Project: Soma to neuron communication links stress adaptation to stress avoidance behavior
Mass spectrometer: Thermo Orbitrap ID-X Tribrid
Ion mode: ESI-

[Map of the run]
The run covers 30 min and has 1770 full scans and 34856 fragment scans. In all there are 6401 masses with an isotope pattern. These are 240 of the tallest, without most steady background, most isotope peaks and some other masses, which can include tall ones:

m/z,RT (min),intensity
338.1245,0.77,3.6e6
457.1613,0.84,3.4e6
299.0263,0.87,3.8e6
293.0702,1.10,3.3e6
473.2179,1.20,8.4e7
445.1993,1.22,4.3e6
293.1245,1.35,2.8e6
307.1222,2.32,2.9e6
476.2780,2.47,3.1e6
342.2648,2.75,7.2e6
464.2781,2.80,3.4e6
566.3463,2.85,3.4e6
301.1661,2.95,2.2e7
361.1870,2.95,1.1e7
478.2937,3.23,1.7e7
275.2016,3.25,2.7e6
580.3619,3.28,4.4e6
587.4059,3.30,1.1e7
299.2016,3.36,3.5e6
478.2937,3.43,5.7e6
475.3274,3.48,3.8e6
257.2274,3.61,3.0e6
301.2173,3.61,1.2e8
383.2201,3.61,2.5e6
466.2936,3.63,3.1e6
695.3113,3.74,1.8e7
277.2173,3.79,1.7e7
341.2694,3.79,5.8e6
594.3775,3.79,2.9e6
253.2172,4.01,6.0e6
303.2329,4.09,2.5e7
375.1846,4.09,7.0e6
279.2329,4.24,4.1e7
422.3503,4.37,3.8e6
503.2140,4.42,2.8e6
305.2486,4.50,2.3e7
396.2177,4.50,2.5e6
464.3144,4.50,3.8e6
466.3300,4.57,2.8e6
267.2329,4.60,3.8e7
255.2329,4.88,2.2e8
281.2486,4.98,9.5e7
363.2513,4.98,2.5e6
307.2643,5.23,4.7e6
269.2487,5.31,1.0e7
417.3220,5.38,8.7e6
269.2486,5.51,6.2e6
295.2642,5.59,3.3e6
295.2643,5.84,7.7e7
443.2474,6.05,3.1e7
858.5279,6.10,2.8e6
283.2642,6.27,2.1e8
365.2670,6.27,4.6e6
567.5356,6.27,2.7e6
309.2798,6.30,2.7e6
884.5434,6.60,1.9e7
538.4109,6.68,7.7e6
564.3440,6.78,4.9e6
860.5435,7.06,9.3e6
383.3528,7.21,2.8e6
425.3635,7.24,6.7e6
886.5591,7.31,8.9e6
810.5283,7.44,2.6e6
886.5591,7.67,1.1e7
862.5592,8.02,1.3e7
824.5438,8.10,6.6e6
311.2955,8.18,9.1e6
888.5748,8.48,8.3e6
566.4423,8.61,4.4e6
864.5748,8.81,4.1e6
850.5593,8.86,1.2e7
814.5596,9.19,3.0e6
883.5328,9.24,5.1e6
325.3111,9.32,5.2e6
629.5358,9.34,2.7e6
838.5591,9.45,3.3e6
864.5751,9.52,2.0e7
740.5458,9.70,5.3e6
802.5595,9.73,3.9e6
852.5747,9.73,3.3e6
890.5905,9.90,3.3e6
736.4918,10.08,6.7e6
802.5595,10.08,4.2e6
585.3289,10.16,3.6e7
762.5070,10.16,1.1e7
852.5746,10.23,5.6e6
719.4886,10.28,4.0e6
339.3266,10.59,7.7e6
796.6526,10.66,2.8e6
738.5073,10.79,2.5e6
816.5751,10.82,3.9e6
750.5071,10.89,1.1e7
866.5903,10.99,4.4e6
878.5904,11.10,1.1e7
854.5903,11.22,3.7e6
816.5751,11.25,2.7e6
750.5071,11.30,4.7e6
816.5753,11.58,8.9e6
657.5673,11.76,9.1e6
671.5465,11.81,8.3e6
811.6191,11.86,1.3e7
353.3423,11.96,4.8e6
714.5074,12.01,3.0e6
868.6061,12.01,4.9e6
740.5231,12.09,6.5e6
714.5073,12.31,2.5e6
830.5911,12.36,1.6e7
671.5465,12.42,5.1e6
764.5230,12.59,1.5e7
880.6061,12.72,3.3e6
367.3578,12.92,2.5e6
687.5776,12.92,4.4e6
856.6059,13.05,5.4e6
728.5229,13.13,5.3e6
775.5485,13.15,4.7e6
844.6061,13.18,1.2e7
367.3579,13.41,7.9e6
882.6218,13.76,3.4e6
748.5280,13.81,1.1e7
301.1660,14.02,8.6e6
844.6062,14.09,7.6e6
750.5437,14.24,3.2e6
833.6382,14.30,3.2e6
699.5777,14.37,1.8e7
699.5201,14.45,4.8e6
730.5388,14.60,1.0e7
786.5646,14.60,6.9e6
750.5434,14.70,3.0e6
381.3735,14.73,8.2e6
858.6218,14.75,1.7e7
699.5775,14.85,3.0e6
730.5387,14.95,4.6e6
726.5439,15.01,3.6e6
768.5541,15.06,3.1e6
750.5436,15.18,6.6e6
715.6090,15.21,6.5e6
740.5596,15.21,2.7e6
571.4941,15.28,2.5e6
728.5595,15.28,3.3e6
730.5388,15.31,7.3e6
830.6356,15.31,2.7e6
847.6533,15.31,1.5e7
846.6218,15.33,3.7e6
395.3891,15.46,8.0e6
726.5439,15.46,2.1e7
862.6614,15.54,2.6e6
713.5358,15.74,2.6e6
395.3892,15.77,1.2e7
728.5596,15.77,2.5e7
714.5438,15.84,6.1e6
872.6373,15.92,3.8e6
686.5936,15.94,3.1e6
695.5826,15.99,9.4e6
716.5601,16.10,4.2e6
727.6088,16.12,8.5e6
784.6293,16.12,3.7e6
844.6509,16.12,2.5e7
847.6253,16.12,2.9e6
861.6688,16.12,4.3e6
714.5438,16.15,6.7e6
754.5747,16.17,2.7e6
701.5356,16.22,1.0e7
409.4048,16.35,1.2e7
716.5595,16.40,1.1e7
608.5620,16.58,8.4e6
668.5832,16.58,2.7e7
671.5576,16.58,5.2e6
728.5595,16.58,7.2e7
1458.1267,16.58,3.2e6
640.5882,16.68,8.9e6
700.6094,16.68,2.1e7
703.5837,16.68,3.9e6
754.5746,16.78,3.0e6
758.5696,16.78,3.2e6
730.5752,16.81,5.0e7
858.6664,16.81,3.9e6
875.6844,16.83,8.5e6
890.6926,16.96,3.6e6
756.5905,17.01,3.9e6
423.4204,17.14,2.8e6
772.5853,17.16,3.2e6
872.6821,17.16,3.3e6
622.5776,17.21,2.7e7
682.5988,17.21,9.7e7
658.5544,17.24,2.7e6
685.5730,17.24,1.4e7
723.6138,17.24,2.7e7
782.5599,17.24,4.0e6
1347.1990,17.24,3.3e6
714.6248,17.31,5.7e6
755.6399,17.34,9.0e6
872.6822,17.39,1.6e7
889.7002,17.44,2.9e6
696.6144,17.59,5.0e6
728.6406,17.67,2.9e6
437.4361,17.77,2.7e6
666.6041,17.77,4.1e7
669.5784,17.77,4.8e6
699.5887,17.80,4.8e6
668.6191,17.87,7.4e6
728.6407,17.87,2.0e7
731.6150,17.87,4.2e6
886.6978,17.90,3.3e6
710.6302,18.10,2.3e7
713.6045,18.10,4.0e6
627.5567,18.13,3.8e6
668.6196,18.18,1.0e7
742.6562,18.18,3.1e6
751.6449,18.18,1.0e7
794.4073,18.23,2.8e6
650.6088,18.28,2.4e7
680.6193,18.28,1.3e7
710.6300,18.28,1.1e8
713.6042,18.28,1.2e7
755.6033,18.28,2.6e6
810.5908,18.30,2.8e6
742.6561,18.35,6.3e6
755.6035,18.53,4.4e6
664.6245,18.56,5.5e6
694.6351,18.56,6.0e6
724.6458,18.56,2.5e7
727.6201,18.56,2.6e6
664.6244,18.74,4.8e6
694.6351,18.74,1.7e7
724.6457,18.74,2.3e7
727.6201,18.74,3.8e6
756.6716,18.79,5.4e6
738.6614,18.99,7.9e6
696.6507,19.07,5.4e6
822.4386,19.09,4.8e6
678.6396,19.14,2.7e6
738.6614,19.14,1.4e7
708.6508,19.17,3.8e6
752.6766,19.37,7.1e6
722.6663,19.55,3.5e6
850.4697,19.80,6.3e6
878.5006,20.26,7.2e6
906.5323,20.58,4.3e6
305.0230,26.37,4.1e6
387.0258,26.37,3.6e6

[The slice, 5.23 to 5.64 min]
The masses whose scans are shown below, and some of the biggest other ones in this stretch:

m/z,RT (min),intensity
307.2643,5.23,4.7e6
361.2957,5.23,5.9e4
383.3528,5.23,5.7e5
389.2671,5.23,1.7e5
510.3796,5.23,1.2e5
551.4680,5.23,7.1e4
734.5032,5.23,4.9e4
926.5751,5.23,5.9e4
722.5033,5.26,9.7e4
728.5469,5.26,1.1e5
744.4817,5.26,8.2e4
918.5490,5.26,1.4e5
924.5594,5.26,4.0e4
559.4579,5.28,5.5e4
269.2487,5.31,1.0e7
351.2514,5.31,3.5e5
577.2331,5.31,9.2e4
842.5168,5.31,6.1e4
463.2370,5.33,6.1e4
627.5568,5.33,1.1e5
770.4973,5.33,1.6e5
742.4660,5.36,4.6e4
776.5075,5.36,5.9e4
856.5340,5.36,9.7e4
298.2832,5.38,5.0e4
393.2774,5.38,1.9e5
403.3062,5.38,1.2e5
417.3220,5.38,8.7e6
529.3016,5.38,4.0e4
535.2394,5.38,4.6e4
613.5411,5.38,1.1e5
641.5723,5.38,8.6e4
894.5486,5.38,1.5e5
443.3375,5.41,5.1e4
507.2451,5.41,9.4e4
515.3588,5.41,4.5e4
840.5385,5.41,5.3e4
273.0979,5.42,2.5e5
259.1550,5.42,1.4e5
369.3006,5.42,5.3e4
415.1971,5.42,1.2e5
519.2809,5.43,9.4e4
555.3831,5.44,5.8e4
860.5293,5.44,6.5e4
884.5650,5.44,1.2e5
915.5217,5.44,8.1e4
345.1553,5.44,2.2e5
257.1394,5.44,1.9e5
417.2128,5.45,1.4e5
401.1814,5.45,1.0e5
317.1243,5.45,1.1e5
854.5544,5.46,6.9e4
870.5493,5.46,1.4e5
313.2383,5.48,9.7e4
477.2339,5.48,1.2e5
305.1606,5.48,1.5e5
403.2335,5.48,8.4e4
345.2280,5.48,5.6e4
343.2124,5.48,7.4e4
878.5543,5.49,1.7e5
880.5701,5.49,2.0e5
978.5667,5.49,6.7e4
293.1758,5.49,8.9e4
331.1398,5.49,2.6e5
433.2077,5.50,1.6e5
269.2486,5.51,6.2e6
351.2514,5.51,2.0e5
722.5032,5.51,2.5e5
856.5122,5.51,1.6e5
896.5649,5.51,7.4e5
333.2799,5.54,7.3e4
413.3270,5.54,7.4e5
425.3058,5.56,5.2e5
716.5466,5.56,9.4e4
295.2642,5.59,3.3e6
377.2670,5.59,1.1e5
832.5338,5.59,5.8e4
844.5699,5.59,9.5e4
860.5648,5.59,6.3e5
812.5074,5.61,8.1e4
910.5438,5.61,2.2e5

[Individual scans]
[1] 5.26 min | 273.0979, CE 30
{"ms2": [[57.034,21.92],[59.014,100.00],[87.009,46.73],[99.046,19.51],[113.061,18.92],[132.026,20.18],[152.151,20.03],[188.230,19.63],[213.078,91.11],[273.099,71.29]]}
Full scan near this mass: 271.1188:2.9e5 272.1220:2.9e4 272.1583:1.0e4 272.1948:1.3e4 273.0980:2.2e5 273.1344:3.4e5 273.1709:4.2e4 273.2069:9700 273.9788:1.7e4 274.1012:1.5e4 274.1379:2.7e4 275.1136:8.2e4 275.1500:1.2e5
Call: The ion is C12H17O7-. (p = 0.99).
Fragment ions:
- m/z 273.099 C12H17O7- precursor
- m/z 213.078 C10H13O5-
- m/z 113.061 C6H9O2-
- m/z 99.046 C5H7O2-
- m/z 87.009 C3H3O3-
- m/z 59.014 C2H3O2-
- m/z 57.034 C3H5O-

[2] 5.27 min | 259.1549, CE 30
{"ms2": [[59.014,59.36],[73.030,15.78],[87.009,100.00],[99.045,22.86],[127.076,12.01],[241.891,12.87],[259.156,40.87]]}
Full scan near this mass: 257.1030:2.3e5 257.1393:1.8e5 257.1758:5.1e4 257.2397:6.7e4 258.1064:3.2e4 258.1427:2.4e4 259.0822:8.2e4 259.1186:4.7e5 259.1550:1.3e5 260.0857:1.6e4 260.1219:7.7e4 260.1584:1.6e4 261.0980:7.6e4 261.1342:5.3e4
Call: The ion is C13H23O5-. (p = 0.99).
Fragment ions:
- m/z 259.156 C13H23O5- precursor
- m/z 127.076 C7H11O2-
- m/z 99.045 C5H7O2-
- m/z 87.009 C3H3O3-
- m/z 73.030 C3H5O2-
- m/z 59.014 C2H3O2-

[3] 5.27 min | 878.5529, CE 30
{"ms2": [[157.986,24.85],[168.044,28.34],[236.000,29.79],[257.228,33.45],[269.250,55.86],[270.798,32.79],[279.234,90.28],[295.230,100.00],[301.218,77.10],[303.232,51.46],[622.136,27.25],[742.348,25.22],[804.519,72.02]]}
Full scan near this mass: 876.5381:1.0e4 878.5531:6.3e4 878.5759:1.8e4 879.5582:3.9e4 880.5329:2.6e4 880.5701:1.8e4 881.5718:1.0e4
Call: C48H81NO11P-; most likely C46H78NO9P as [M+CH3COO]-. No structure assigned. (p = 0.91). Class: Glycerophospholipids.
Fragment ions:
- m/z 804.519 C45H75NO9P-
- m/z 301.218 C20H29O2-
- m/z 295.230 C21H29N-•
- m/z 257.228 C19H29-
- m/z 168.044 C4H11NO4P-
- m/z 157.986 CH5NO6P-

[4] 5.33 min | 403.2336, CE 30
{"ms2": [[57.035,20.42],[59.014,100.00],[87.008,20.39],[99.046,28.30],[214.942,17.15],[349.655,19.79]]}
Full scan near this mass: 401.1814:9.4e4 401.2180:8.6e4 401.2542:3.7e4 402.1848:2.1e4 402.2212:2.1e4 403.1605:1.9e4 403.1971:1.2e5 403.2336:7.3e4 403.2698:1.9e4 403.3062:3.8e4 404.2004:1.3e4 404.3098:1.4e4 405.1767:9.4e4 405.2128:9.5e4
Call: The ion is C20H35O8-. (p = 0.96).
Fragment ions:
- m/z 99.046 C5H7O2-
- m/z 87.008 C3H3O3-
- m/z 59.014 C2H3O2-
- m/z 57.035 C3H5O-

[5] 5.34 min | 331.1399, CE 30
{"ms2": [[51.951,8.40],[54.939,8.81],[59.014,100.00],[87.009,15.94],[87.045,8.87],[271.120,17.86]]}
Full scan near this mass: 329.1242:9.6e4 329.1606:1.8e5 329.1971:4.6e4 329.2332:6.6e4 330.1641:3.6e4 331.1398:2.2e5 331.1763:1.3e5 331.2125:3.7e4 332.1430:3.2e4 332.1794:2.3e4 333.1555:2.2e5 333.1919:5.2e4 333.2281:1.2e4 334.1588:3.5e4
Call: The ion is C15H23O8-. (p = 0.99).
Fragment ions:
- m/z 271.120 C13H19O6-
- m/z 87.045 C4H7O2-
- m/z 87.009 C3H3O3-
- m/z 59.014 C2H3O2-

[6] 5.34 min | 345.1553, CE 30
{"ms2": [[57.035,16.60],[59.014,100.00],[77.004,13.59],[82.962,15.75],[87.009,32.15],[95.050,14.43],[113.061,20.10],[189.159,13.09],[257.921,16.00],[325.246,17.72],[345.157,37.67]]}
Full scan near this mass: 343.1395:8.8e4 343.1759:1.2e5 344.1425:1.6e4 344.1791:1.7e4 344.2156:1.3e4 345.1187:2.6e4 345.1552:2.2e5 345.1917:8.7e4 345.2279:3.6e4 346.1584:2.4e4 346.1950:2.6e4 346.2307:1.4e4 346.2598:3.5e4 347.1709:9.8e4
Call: The ion is C16H25O8-. (p = 0.97).
Fragment ions:
- m/z 345.157 C16H25O8- precursor
- m/z 113.061 C6H9O2-
- m/z 95.050 C6H7O-
- m/z 87.009 C3H3O3-
- m/z 59.014 C2H3O2-
- m/z 57.035 C3H5O-

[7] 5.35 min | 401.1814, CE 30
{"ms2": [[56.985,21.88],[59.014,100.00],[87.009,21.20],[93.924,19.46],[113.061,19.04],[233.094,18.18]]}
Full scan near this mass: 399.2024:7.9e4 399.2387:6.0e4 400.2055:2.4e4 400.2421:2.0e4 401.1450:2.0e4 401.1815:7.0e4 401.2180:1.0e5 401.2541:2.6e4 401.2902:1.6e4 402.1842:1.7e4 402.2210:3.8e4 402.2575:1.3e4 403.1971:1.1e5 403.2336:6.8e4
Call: The ion is C19H29O9-. (p = 0.98).
Fragment ions:
- m/z 113.061 C6H9O2-
- m/z 87.009 C3H3O3-
- m/z 59.014 C2H3O2-

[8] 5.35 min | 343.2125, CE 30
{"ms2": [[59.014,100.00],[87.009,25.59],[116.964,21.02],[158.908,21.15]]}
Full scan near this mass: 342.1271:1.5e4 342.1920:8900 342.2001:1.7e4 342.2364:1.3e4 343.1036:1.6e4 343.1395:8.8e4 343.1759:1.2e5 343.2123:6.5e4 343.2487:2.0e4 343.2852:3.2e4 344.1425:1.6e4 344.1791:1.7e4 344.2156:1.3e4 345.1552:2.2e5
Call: The ion is C18H31O6-. (p = 0.92).
Fragment ions:
- m/z 87.009 C3H3O3-
- m/z 59.014 C2H3O2-

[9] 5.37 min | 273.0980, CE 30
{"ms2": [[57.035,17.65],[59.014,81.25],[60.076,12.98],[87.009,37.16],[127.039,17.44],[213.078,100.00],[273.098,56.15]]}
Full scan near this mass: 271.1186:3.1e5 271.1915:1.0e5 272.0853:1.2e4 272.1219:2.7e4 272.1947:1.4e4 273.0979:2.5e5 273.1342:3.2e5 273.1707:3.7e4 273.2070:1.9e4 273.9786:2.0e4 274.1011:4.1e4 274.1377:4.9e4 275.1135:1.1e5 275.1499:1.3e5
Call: The ion is C12H17O7-. (p = 0.99).
Fragment ions:
- m/z 273.098 C12H17O7- precursor
- m/z 213.078 C10H13O5-
- m/z 87.009 C3H3O3-
- m/z 59.014 C2H3O2-
- m/z 57.035 C3H5O-

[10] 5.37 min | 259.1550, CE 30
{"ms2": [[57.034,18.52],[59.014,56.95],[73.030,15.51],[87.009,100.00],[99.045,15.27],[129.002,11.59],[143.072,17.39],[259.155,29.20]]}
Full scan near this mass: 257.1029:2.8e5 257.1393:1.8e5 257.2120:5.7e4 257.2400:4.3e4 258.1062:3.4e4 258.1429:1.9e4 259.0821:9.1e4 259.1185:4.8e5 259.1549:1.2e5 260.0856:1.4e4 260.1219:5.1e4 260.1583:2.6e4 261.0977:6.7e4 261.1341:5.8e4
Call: The ion is C13H23O5-. (p = 1.00).
Fragment ions:
- m/z 259.155 C13H23O5- precursor
- m/z 143.072 C7H11O3-
- m/z 99.045 C5H7O2-
- m/z 87.009 C3H3O3-
- m/z 73.030 C3H5O2-
- m/z 59.014 C2H3O2-
- m/z 57.034 C3H5O-

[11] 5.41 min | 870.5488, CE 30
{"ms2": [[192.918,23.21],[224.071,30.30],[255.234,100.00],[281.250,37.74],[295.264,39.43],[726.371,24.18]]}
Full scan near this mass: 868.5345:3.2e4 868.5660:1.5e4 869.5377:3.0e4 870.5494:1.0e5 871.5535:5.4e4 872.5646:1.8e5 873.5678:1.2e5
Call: Ion formula probably C46H81NO12P-. This scan alone may not settle the call. (p = 0.69).
Fragment ions:
- m/z 295.264 C19H35O2-
- m/z 255.234 C16H31O2-
- m/z 224.071 C14H10NO2-

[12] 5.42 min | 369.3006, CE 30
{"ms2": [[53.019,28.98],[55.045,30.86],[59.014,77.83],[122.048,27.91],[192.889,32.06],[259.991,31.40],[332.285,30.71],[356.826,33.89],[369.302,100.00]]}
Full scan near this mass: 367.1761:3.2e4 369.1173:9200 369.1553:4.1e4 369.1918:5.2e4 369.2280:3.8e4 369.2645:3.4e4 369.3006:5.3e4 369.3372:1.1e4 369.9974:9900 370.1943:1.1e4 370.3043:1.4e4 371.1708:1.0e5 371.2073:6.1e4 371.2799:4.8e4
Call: Ion formula probably C22H41O4-. Much of the strong signal is not assigned to this ion. The spectrum may be mixed.

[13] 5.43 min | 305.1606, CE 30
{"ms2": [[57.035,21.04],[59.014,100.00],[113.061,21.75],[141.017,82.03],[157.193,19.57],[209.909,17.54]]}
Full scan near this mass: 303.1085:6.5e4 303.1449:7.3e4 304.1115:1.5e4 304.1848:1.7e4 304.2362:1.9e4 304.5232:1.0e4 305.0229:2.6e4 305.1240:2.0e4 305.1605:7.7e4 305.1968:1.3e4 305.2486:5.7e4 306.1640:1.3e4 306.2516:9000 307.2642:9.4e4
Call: The ion is C14H25O7-. This ion alone may not settle the call. (p = 0.97).
Fragment ions:
- m/z 113.061 C6H9O2-
- m/z 59.014 C2H3O2-
- m/z 57.035 C3H5O-

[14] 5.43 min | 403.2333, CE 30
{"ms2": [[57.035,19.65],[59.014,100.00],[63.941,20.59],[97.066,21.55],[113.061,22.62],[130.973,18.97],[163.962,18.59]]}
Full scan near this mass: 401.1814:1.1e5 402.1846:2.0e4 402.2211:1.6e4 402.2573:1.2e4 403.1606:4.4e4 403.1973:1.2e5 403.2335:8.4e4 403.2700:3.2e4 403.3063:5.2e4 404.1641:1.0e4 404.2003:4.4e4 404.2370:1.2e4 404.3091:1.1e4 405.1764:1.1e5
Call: The ion is C20H35O8-. (p = 0.98).
Fragment ions:
- m/z 113.061 C6H9O2-
- m/z 97.066 C6H9O-
- m/z 59.014 C2H3O2-
- m/z 57.035 C3H5O-

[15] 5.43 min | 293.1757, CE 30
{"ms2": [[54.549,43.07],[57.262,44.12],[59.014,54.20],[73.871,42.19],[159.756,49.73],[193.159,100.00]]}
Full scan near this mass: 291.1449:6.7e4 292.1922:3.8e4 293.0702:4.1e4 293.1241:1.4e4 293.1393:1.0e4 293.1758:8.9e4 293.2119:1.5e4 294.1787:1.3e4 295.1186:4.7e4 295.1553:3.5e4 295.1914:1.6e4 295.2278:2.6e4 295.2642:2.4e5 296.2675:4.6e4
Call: The ion is C17H25O4-. This scan alone may not settle the call.

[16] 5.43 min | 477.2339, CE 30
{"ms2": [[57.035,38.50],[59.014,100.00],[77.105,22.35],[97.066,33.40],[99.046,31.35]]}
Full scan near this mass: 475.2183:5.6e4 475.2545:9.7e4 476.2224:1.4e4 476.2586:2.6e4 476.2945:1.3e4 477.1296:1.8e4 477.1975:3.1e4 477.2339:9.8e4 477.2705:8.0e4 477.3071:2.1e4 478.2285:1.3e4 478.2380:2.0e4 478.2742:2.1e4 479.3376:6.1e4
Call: The ion is C22H37O11-. (p = 0.91).
Fragment ions:
- m/z 99.046 C5H7O2-
- m/z 97.066 C6H9O-
- m/z 59.014 C2H3O2-
- m/z 57.035 C3H5O-

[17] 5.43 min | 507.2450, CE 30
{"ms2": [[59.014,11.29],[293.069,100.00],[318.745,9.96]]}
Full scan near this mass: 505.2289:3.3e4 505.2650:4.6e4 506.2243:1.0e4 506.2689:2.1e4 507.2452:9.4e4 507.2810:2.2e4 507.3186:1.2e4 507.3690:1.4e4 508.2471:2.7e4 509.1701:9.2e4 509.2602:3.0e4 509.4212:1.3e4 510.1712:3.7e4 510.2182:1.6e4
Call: Ion formula probably C23H39O12-. This ion alone may not settle the call. Much of the strong signal is not assigned to this ion.

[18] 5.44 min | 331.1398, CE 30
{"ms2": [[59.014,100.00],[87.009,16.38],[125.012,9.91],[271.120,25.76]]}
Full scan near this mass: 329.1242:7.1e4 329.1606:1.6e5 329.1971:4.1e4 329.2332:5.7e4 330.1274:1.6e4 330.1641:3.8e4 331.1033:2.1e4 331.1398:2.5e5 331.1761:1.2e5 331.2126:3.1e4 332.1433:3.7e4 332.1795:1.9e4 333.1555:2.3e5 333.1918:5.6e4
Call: The ion is C15H23O8-. (p = 0.99).
Fragment ions:
- m/z 271.120 C13H19O6-
- m/z 87.009 C3H3O3-
- m/z 59.014 C2H3O2-

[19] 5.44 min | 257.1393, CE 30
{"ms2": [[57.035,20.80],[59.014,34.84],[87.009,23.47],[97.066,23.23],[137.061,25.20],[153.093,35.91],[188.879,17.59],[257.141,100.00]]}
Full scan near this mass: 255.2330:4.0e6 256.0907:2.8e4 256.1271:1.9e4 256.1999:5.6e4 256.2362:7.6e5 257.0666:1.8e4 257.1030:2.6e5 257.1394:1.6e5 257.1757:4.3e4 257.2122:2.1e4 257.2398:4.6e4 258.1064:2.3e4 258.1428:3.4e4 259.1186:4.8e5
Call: The ion is C13H21O5-. (p = 1.00).
Fragment ions:
- m/z 257.141 C13H21O5- precursor
- m/z 153.093 C9H13O2-
- m/z 137.061 C8H9O2-
- m/z 97.066 C6H9O-
- m/z 87.009 C3H3O3-
- m/z 59.014 C2H3O2-
- m/z 57.035 C3H5O-

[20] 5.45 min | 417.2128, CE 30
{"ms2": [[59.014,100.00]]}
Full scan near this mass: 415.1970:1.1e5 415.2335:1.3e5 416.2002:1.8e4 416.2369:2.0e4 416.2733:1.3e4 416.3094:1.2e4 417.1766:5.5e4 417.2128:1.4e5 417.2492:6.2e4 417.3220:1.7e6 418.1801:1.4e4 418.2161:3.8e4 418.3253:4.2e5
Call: The ion is C20H33O9-. (p = 0.97).
Fragment ions:
- m/z 59.014 C2H3O2-

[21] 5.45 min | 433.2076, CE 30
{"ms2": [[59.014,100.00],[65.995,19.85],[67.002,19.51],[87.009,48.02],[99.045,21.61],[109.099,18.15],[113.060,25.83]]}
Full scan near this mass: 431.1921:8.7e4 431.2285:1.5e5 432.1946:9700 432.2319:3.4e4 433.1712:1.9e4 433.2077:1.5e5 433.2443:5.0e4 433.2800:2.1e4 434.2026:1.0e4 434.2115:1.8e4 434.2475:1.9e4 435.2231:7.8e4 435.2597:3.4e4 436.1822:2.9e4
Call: The ion is C20H33O10-. (p = 0.98).
Fragment ions:
- m/z 113.060 C6H9O2-
- m/z 99.045 C5H7O2-
- m/z 87.009 C3H3O3-
- m/z 59.014 C2H3O2-

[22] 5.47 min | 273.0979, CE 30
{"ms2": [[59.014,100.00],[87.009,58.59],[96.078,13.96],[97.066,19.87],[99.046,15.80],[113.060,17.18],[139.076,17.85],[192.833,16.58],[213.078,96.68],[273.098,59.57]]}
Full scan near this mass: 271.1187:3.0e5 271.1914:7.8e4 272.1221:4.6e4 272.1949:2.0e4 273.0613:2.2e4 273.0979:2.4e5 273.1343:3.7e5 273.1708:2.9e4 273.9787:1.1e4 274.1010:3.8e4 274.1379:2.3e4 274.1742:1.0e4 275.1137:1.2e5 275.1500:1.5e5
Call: The ion is C12H17O7-. (p = 0.99).
Fragment ions:
- m/z 273.098 C12H17O7- precursor
- m/z 213.078 C10H13O5-
- m/z 139.076 C8H11O2-
- m/z 99.046 C5H7O2-
- m/z 97.066 C6H9O-
- m/z 87.009 C3H3O3-
- m/z 59.014 C2H3O2-

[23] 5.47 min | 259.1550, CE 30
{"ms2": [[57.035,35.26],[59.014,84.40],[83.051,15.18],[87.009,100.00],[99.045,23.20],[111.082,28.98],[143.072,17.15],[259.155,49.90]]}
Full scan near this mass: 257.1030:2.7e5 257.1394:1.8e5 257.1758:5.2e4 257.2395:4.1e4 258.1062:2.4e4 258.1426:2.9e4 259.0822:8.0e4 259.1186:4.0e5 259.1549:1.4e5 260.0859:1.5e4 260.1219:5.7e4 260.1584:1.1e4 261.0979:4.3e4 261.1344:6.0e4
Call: The ion is C13H23O5-. (p = 1.00).
Fragment ions:
- m/z 259.155 C13H23O5- precursor
- m/z 143.072 C7H11O3-
- m/z 111.082 C7H11O-
- m/z 99.045 C5H7O2-
- m/z 87.009 C3H3O3-
- m/z 83.051 C5H7O-
- m/z 59.014 C2H3O2-
- m/z 57.035 C3H5O-

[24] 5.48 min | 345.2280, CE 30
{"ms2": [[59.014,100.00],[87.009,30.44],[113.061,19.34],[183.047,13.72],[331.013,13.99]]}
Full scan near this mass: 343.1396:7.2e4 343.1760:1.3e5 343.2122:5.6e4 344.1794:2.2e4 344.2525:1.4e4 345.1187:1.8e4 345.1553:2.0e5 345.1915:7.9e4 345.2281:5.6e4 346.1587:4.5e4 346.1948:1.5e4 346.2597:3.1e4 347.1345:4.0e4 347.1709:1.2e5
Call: The ion is C18H33O6-. (p = 0.99).
Fragment ions:
- m/z 113.061 C6H9O2-
- m/z 87.009 C3H3O3-
- m/z 59.014 C2H3O2-

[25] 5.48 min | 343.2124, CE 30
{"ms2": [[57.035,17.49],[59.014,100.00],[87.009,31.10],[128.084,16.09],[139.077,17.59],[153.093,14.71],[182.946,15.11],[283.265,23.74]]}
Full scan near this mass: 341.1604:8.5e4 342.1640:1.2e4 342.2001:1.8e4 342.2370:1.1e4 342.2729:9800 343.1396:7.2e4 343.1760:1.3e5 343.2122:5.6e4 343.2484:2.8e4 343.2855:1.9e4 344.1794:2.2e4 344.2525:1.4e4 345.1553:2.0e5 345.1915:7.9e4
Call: The ion is C18H31O6-. (p = 0.98).
Fragment ions:
- m/z 153.093 C9H13O2-
- m/z 139.077 C8H11O2-
- m/z 87.009 C3H3O3-
- m/z 59.014 C2H3O2-
- m/z 57.035 C3H5O-

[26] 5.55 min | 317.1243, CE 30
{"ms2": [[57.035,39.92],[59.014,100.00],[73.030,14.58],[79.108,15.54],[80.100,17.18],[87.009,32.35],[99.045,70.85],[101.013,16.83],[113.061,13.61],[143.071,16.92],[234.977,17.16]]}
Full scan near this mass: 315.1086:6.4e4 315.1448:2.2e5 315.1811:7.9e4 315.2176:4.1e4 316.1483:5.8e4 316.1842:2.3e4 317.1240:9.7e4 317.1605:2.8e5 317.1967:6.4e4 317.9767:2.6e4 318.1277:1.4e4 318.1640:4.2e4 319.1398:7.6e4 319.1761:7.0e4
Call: Ion formula probably C14H21O8-. (p = 0.57) The spectrum may be mixed.
Fragment ions:
- m/z 143.071 C7H11O3-
- m/z 113.061 C6H9O2-
- m/z 99.045 C5H7O2-
- m/z 87.009 C3H3O3-
- m/z 73.030 C3H5O2-
- m/z 59.014 C2H3O2-
- m/z 57.035 C3H5O-

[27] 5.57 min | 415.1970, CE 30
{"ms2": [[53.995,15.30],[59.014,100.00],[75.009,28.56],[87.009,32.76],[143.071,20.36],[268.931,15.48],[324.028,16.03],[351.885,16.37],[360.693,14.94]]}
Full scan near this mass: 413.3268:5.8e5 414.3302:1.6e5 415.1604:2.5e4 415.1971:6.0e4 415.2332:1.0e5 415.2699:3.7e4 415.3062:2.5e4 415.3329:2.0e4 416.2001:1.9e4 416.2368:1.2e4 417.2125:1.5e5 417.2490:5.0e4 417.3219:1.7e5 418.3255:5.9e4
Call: Ion formula probably C20H31O9-. This scan alone may not settle the call. (p = 0.88) The spectrum may be mixed.
Fragment ions:
- m/z 143.071 C7H11O3-
- m/z 87.009 C3H3O3-
- m/z 75.009 C2H3O3-
- m/z 59.014 C2H3O2-

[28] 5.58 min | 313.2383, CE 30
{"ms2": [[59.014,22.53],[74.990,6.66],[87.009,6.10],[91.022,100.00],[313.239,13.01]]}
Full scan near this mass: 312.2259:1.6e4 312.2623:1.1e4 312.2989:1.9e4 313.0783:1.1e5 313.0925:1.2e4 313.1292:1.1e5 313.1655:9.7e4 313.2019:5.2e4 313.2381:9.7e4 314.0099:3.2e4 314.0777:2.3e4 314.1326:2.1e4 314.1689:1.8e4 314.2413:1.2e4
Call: The ion is C18H33O4-. This scan alone may not settle the call. Much of the strong signal is not assigned to this ion. The spectrum may be mixed.

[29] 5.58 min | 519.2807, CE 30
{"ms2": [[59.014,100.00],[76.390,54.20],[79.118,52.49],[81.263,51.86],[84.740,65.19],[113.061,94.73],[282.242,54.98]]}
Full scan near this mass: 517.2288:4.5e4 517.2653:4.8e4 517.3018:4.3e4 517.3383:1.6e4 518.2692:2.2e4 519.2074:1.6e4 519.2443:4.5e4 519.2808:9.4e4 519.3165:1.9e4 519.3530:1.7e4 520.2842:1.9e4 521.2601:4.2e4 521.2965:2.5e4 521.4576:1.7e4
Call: Ion formula probably C25H43O11-. This ion alone may not settle the call. Much of the strong signal is not assigned to this ion. The spectrum may be mixed.

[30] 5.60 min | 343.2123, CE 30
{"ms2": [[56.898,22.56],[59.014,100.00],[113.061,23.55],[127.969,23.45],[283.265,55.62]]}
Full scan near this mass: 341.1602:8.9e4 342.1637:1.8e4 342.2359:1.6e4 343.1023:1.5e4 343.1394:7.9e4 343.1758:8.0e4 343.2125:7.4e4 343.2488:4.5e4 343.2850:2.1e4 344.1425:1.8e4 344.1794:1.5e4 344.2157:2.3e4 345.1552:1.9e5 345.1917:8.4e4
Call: The ion is C18H31O6-. (p = 0.94).
Fragment ions:
- m/z 113.061 C6H9O2-
- m/z 59.014 C2H3O2-

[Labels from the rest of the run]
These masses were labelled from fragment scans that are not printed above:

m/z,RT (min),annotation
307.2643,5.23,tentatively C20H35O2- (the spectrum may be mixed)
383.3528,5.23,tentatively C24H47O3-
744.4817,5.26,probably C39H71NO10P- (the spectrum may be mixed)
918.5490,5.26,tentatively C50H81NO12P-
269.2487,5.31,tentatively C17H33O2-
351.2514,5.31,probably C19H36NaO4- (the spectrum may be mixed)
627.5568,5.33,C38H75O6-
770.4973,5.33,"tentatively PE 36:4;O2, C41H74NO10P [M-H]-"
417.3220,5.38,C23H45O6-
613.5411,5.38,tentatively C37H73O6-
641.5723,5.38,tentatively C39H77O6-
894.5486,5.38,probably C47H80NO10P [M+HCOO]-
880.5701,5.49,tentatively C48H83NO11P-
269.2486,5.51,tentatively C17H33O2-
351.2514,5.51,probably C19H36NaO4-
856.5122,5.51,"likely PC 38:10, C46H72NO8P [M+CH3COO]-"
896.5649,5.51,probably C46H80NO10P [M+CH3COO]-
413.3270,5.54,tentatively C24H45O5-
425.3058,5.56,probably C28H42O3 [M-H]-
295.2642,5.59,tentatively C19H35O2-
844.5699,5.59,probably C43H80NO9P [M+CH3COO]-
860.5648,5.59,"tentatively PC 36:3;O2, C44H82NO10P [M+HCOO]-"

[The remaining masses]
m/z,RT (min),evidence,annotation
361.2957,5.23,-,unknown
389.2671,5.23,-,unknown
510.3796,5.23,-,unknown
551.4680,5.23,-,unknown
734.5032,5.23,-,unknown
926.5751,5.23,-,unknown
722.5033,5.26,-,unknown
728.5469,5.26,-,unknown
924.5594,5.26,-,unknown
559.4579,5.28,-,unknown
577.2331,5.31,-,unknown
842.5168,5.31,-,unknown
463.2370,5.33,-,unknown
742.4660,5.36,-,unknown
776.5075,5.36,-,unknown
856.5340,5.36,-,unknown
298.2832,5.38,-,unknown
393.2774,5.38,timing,probably [M+Cl]- of the molecule that gives 417.3220 (C21H42O4)
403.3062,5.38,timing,probably [M+HCOO]- of the molecule that gives 417.3220 (C21H42O4)
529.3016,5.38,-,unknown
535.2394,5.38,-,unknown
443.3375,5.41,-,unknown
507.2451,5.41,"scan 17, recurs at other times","tentatively C23H39O12- (the spectrum may be mixed) (perhaps background, or a peak's tail)"
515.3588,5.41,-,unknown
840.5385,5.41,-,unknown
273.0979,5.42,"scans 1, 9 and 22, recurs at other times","C12H17O7- (perhaps background, or a peak's tail)"
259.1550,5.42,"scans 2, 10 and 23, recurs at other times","C13H23O5- (perhaps background, or a peak's tail)"
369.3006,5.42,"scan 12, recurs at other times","tentatively C22H41O4- (the spectrum may be mixed) (perhaps background, or a peak's tail)"
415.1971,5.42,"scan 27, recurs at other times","tentatively C20H31O9- (the spectrum may be mixed) (perhaps background, or a peak's tail)"
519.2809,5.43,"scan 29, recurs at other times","tentatively C25H43O11- (the spectrum may be mixed) (perhaps background, or a peak's tail)"
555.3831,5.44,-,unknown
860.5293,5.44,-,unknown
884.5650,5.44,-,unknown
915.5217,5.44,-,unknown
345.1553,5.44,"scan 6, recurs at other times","C16H25O8- (perhaps background, or a peak's tail)"
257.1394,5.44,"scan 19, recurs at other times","C13H21O5- (perhaps background, or a peak's tail)"
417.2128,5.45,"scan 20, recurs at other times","C20H33O9- (perhaps background, or a peak's tail)"
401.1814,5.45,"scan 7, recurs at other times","C19H29O9- (perhaps background, or a peak's tail)"
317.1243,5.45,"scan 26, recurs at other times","tentatively C14H21O8- (the spectrum may be mixed) (perhaps background, or a peak's tail)"
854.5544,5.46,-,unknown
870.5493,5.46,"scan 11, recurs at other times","tentatively C46H81NO12P- (perhaps background, or a peak's tail)"
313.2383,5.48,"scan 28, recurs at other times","probably C18H33O4- (the spectrum may be mixed) (perhaps background, or a peak's tail)"
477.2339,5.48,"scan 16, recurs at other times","C22H37O11- (perhaps background, or a peak's tail)"
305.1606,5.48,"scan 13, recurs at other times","probably C14H25O7- (perhaps background, or a peak's tail)"
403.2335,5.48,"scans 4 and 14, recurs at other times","C20H35O8- (perhaps background, or a peak's tail)"
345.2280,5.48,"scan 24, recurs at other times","C18H33O6- (perhaps background, or a peak's tail)"
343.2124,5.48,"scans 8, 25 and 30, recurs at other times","C18H31O6- (perhaps background, or a peak's tail)"
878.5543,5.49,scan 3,probably C46H78NO9P [M+CH3COO]-
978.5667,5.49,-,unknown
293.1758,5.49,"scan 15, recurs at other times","probably C17H25O4- (perhaps background, or a peak's tail)"
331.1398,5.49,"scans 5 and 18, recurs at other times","C15H23O8- (perhaps background, or a peak's tail)"
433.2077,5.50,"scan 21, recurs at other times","C20H33O10- (perhaps background, or a peak's tail)"
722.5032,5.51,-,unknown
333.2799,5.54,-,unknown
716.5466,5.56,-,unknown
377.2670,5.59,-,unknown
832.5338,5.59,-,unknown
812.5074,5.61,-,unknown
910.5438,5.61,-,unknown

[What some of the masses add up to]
- At 5.38 min, 3 masses probably come from one molecule, C21H42O4: 417.3220 [M+CH3COO]-, 403.3062 [M+HCOO]- and 393.2774 [M+Cl]-.